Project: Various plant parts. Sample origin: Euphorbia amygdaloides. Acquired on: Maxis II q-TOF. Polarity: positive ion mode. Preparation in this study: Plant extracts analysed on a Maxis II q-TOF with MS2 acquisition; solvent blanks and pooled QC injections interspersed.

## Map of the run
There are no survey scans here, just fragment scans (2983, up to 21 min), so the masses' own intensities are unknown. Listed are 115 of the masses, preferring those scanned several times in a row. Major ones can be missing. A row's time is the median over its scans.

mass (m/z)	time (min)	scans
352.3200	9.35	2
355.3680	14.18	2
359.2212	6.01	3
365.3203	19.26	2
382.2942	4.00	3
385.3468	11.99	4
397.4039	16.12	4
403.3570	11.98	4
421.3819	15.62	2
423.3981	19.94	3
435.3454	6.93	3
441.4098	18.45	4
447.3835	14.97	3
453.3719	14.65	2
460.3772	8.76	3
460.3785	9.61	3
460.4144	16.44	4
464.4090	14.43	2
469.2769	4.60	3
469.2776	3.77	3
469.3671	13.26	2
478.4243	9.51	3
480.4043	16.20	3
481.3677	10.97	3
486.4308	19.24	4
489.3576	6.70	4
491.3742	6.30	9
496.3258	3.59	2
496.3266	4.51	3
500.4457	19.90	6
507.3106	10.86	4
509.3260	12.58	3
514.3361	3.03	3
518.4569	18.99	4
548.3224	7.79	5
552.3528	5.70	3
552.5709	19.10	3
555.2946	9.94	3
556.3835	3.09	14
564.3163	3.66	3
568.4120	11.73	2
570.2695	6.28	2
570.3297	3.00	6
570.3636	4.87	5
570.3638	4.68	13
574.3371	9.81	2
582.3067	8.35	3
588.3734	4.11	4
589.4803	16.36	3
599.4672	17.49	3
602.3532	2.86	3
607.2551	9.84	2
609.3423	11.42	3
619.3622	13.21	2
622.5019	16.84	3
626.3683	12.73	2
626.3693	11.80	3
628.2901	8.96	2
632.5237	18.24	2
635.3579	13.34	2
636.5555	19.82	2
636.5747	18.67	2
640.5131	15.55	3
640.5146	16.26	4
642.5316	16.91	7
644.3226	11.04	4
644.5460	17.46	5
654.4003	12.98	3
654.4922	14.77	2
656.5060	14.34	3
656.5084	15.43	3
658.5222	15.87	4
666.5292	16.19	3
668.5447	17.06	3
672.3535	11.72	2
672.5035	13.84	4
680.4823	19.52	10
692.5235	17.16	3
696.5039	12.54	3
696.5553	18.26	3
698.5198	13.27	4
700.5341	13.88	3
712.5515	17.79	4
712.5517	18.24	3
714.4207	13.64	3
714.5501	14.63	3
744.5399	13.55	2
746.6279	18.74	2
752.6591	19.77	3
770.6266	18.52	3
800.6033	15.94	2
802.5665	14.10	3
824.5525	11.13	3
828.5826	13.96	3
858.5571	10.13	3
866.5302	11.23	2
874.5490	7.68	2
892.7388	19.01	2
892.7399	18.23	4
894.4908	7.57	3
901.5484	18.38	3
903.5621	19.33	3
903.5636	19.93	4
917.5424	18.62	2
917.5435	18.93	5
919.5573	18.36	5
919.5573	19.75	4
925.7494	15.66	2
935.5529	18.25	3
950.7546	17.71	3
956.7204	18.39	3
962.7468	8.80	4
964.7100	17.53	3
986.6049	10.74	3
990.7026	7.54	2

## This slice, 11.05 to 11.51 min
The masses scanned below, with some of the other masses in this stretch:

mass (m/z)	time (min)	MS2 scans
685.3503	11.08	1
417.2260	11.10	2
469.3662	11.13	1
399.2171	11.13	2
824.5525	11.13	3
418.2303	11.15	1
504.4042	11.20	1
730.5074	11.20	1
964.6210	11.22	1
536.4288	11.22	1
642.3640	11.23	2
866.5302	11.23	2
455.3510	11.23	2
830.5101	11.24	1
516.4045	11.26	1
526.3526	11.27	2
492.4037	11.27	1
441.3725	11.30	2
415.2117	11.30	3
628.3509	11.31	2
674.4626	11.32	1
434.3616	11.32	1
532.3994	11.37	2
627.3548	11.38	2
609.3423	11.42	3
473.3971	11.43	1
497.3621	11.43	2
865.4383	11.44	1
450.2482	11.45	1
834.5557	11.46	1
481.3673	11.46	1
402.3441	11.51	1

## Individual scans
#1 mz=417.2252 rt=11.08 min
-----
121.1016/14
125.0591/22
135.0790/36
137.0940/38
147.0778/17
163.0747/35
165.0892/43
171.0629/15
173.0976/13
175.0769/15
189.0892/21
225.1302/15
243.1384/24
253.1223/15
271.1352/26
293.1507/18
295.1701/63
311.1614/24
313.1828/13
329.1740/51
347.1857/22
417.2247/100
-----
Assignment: Low-mass fragments fit 125.0591 C7H9O2+.

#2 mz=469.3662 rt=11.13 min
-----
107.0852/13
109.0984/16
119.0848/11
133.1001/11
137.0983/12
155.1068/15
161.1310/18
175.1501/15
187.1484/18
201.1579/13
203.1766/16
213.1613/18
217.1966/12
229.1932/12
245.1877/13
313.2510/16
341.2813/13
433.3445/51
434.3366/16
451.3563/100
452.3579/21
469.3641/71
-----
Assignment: The ion is C31H49O3+. Estimated probability 0.99.
Peak assignments: 107.0852 = C8H11+; 119.0848 = C9H11+; 155.1068 = C9H15O2+; 229.1932 = C17H25+; 245.1877 = C17H25O+; 313.2510 = C22H33O+; 341.2813 = C24H37O+; 433.3445 = C31H45O+ loss of 2 H2O; 451.3563 = C31H47O2+ loss of H2O; 469.3641 = precursor

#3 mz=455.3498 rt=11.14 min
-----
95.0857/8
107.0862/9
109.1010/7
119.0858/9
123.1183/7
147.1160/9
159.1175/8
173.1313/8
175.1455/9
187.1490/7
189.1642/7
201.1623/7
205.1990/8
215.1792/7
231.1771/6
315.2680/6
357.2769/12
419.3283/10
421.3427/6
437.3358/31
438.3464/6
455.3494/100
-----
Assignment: C30H47O3+; most likely C30H46O3 as [M+H]+. No structure assigned.

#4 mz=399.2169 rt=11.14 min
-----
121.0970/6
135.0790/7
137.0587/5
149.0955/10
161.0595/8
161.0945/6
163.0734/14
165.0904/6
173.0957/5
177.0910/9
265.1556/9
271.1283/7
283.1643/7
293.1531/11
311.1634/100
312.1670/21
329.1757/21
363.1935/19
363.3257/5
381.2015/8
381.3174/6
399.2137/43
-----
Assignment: Ion formula probably C24H31O5+. Estimated probability 0.56.
Peak assignments: 135.0790 = C9H11O+; 137.0587 = C8H9O2+; 149.0955 = C10H13O+; 161.0595 = C10H9O2+; 161.0945 = C11H13O+; 165.0904 = C10H13O2+; 173.0957 = C12H13O+; 177.0910 = C11H13O2+; 293.1531 = C20H21O2+; 311.1634 = C20H23O3+ loss of C4H8O2; 363.1935 = C24H27O3+ loss of 2 H2O; 399.2137 = precursor

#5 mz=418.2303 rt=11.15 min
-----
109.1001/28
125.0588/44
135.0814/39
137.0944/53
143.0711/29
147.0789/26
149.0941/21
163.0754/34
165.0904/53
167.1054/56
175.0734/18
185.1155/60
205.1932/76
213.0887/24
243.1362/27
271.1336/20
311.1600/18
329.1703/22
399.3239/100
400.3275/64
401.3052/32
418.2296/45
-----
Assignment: Ion formula probably C24H33O6+. What was isolated is the M+1 isotope of that ion. Estimated probability 0.72.

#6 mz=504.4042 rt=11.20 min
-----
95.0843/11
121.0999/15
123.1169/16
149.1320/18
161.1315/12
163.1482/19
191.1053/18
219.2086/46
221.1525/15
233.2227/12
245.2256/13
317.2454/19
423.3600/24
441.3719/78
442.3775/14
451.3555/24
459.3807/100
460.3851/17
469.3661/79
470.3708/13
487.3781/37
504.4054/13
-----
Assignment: The ion is C31H54NO4+. Estimated probability 0.98.
Peak assignments: 95.0843 = C7H11+; 123.1169 = C9H15+; 149.1320 = C11H17+; 163.1482 = C12H19+; 191.1053 = C12H15O2+; 219.2086 = C16H27+; 221.1525 = C14H21O2+; 245.2256 = C18H29+; 317.2454 = C21H33O2+; 423.3600 = C30H47O+; 441.3719 = C30H49O2+ loss of CH5NO2; 451.3555 = C31H47O2+ loss of 2 H2O + NH3; 459.3807 = C30H51O3+ loss of CH3NO; 469.3661 = C31H49O3+ loss of H2O + NH3; 504.4054 = precursor

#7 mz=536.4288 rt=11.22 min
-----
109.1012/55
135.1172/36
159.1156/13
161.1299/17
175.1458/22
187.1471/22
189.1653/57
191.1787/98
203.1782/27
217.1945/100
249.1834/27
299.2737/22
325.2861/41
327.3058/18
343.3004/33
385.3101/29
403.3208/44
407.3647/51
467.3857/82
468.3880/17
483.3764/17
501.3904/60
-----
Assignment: The ion is C32H58NO5+. Estimated probability 1.00.
Peak assignments: 109.1012 = C8H13+; 159.1156 = C12H15+; 187.1471 = C14H19+; 191.1787 = C14H23+; 203.1782 = C15H23+; 217.1945 = C16H25+; 249.1834 = C16H25O2+; 403.3208 = C29H41N+•; 407.3647 = C30H47+; 501.3904 = C32H53O4+ loss of H2O + NH3

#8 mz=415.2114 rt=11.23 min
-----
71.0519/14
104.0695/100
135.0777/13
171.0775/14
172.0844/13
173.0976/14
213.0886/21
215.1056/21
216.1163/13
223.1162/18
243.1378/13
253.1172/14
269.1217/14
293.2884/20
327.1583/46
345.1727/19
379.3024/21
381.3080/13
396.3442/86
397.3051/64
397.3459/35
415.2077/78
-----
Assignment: Ion formula probably C24H31O6+. This scan alone may not settle the call. Some main peaks are unassigned, so the spectrum may be mixed.

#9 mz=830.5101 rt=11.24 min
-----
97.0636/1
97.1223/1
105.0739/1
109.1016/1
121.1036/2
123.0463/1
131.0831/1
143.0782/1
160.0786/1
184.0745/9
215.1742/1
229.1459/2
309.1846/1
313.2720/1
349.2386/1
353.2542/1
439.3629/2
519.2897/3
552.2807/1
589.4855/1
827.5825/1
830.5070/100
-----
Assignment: Unassigned.

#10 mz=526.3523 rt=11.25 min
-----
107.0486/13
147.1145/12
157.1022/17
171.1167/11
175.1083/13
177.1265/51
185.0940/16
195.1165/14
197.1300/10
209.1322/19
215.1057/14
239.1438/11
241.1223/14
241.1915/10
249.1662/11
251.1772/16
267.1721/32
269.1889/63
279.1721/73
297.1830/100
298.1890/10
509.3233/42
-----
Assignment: C32H48NO5+; most likely C32H44O5 as [M+NH4]+. No structure assigned. Estimated probability 0.72.
Peak assignments: 107.0486 = C7H7O+; 171.1167 = C13H15+; 177.1265 = C12H17O+; 195.1165 = C15H15+; 209.1322 = C16H17+; 215.1057 = C14H15O2+; 251.1772 = C19H23+; 267.1721 = C19H23O+; 269.1889 = C19H25O+; 279.1721 = C20H23O+; 297.1830 = C20H25O2+; 509.3233 = C32H45O5+ loss of NH3

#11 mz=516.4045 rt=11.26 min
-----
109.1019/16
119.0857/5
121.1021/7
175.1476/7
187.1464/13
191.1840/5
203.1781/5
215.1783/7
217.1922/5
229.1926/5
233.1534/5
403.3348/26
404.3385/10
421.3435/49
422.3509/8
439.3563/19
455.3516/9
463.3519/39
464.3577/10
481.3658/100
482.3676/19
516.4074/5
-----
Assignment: C32H54NO4+; most likely C32H50O4 as [M+NH4]+. No structure assigned. Estimated probability 0.97.
Peak assignments: 119.0857 = C9H11+; 175.1476 = C13H19+; 187.1464 = C14H19+; 203.1781 = C15H23+; 215.1783 = C16H23+; 233.1534 = C15H21O2+; 403.3348 = C30H43+; 421.3435 = C30H45O+; 439.3563 = C30H47O2+ loss of C2H7NO2; 455.3516 = C30H47O3+ loss of C2H7NO; 481.3658 = C32H49O3+ loss of H2O + NH3; 516.4074 = precursor

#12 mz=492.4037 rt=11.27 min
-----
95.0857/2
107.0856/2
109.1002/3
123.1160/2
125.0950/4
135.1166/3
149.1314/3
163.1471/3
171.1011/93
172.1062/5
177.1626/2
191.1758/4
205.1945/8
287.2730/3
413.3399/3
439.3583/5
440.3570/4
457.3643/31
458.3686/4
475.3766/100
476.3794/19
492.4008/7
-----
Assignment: The ion is C30H54NO4+. Estimated probability 1.00.
Peak assignments: 171.1011 = C9H15O3+; 205.1945 = C15H25+; 457.3643 = C30H49O3+ loss of H2O + NH3; 475.3766 = C30H51O4+ loss of NH3; 492.4008 = precursor

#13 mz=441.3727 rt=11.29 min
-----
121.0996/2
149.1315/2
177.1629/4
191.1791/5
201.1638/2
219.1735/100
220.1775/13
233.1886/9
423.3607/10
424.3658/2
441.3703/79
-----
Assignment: The ion is C30H49O2+. Estimated probability 0.99.
Peak assignments: 191.1791 = C14H23+; 219.1735 = C15H23O+; 233.1886 = C16H25O+; 423.3607 = C30H47O+ loss of H2O; 441.3703 = precursor

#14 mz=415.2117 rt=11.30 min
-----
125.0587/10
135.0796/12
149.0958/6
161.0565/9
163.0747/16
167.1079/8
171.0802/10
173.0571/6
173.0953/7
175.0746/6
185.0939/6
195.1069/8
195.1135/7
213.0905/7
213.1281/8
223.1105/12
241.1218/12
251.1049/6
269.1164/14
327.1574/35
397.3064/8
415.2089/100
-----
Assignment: C24H31O6+; most likely C24H30O6 as [M+H]+. No structure assigned. Estimated probability 0.79.
Peak assignments: 125.0587 = C7H9O2+; 135.0796 = C9H11O+; 149.0958 = C10H13O+; 163.0747 = C10H11O2+; 171.0802 = C12H11O+; 173.0953 = C12H13O+; 175.0746 = C11H11O2+; 213.0905 = C14H13O2+; 223.1105 = C16H15O+; 241.1218 = C16H17O2+; 251.1049 = C17H15O2+; 269.1164 = C17H17O3+; 327.1574 = C20H23O4+ loss of C4H8O2; 415.2089 = precursor

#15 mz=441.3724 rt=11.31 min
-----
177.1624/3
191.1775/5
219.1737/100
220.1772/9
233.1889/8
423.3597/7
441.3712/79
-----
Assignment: The ion is C30H49O2+. Estimated probability 0.99.
Peak assignments: 191.1775 = C14H23+; 219.1737 = C15H23O+; 233.1889 = C16H25O+; 423.3597 = C30H47O+ loss of H2O; 441.3712 = precursor

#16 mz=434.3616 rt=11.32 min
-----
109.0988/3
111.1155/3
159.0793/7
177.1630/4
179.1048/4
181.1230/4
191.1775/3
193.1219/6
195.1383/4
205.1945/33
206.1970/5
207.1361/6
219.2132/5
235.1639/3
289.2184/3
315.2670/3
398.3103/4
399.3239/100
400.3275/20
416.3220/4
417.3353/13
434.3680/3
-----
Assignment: C27H48NO3+; most likely C27H44O3 as [M+NH4]+. No structure assigned. Estimated probability 0.96.
Chance of each structure for C27H44O3 [M+NH4]+: CCC1(C)CCCC2(C)C1CCC1(C)C2CC(O)C2(C)C3C(=O)OC(C)C3CCC12 (in silico) (0.08); 3-Epicabraleahydroxylactone, CC1(C2CCC3(C)C2CCC2C4(C)CCC(O)C(C)(C)C4CCC23C)CCC(=O)O1 (0.07); CCC1C(=O)C2C3CCC(C(C)CCC(=O)O)C3(C)CCC2C2(C)CCC(C)CC12 (0.03); none of these (0.82)
Peak assignments: 159.0793 = C11H11O+; 177.1630 = C13H21+; 193.1219 = C12H17O2+; 205.1945 = C15H25+; 207.1361 = C13H19O2+; 399.3239 = C27H43O2+ loss of H2O + NH3; 417.3353 = C27H45O3+ loss of NH3

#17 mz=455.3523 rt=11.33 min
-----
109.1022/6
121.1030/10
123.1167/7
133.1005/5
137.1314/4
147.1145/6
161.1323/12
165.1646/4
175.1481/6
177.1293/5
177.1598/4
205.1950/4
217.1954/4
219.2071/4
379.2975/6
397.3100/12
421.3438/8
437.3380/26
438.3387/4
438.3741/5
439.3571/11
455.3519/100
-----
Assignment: The ion is C30H47O3+.

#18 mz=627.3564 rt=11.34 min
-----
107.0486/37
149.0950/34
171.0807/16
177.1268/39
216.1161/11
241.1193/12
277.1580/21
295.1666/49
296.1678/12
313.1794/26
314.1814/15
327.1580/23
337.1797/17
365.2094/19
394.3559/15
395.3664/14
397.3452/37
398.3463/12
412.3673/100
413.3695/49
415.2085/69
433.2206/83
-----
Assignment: Low-mass fragments fit 107.0486 C7H7O+.

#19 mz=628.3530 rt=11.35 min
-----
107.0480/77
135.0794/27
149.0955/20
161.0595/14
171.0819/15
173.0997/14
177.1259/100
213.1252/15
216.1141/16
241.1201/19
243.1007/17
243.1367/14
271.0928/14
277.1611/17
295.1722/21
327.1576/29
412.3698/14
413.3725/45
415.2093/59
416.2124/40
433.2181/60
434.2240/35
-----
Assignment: Low-mass fragments fit 149.0955 C10H13O+.

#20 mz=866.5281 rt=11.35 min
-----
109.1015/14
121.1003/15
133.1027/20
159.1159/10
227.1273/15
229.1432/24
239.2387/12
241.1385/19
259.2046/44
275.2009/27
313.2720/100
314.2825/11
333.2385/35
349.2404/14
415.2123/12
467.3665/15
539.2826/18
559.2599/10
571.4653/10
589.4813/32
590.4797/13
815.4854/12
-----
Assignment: Low-mass fragments fit 159.1159 C12H15+.

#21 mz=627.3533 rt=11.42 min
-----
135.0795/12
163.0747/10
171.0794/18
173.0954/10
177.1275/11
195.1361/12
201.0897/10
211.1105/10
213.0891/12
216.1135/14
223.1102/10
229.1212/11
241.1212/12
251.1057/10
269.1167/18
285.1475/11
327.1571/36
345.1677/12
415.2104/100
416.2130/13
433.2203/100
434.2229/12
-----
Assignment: Ion formula probably C36H51O9+. This scan alone may not settle the call. Estimated probability 0.65.
Chance of each structure: Sapinsignoid C, CCCCCCCCC(=O)C=CC=CC(=O)OC12CC(C)C3(O)C(C=C(CO)CC4(O)C(=O)C(C)=CC43)C1C2(C)COC(C)=O as [M+H]+ (0.21); CCCCCCCC(O)C(O)C=CC=CC(=O)OC1C(C)C2(O)C(C=C(CO)CC3(O)C(=O)C(C)=CC32)C2C(C)(C)C12OC(C)=O as [M+H-H2O]+ (0.08); none of these (0.71)
Peak assignments: 135.0795 = C9H11O+; 163.0747 = C10H11O2+; 171.0794 = C12H11O+; 173.0954 = C12H13O+; 195.1361 = C12H19O2+; 201.0897 = C13H13O2+; 211.1105 = C15H15O+; 213.0891 = C14H13O2+; 216.1135 = C14H16O2+•; 223.1102 = C16H15O+; 229.1212 = C15H17O2+; 241.1212 = C16H17O2+; 251.1057 = C17H15O2+; 269.1167 = C17H17O3+; 285.1475 = C18H21O3+; 327.1571 = C20H23O4+; 345.1677 = C20H25O5+; 415.2104 = C24H31O6+; 433.2203 = C24H33O7+

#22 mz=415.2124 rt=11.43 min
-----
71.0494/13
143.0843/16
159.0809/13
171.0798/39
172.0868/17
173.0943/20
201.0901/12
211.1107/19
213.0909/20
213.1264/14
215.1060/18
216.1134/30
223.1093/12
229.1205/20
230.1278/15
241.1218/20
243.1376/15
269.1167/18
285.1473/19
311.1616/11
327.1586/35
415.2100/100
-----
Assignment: Ion formula probably C24H31O6+. Estimated probability 0.72.
Peak assignments: 71.0494 = C4H7O+; 143.0843 = C11H11+; 171.0798 = C12H11O+; 172.0868 = C12H12O+•; 173.0943 = C12H13O+; 201.0901 = C13H13O2+; 211.1107 = C15H15O+; 213.1264 = C15H17O+; 215.1060 = C14H15O2+; 216.1134 = C14H16O2+•; 229.1205 = C15H17O2+; 230.1278 = C15H18O2+•; 241.1218 = C16H17O2+; 243.1376 = C16H19O2+; 269.1167 = C17H17O3+; 285.1473 = C18H21O3+; 311.1616 = C20H23O3+; 327.1586 = C20H23O4+ loss of C4H8O2; 415.2100 = precursor

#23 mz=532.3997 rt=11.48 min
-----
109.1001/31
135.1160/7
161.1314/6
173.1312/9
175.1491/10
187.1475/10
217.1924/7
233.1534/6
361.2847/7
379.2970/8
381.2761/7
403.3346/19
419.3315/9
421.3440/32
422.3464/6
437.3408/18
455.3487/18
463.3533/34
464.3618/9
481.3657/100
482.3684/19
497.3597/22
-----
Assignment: C32H54NO5+; most likely C32H50O5 as [M+NH4]+. No structure assigned.

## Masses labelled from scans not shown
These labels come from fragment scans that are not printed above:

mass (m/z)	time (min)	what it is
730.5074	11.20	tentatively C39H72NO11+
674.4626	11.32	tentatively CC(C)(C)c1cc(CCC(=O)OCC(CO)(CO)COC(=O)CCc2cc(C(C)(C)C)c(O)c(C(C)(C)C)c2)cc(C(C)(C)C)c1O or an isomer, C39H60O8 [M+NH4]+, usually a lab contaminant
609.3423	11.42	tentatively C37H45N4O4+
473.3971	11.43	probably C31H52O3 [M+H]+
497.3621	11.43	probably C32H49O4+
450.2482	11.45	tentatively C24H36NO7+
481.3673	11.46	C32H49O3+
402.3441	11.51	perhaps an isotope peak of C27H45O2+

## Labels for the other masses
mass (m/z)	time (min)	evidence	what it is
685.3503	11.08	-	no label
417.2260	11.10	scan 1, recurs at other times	no label (perhaps background, or a peak's tail)
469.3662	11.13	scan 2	C31H49O3+
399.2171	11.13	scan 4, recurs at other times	tentatively C24H31O5+ (perhaps background, or a peak's tail)
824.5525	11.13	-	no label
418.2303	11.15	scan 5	perhaps an isotope peak of C24H33O6+
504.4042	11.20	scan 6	C31H54NO4+
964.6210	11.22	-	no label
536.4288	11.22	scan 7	C32H58NO5+
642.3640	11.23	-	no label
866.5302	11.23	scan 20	no label
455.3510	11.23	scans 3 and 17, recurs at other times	probably C30H46O3 [M+H]+ (perhaps background, or a peak's tail)
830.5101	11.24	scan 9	no label
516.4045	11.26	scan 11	probably C32H50O4 [M+NH4]+
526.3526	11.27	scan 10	probably C32H44O5 [M+NH4]+
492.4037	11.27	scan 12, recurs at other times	C30H54NO4+ (perhaps background, or a peak's tail)
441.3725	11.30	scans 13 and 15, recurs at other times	C30H49O2+ (perhaps background, or a peak's tail)
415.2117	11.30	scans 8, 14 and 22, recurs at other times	probably C24H30O6 [M+H]+ (perhaps background, or a peak's tail)
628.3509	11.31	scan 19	no label
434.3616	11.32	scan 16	probably C27H44O3 [M+NH4]+
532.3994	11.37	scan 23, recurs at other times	probably C32H50O5 [M+NH4]+ (perhaps background, or a peak's tail)
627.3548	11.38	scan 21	tentatively C36H51O9+
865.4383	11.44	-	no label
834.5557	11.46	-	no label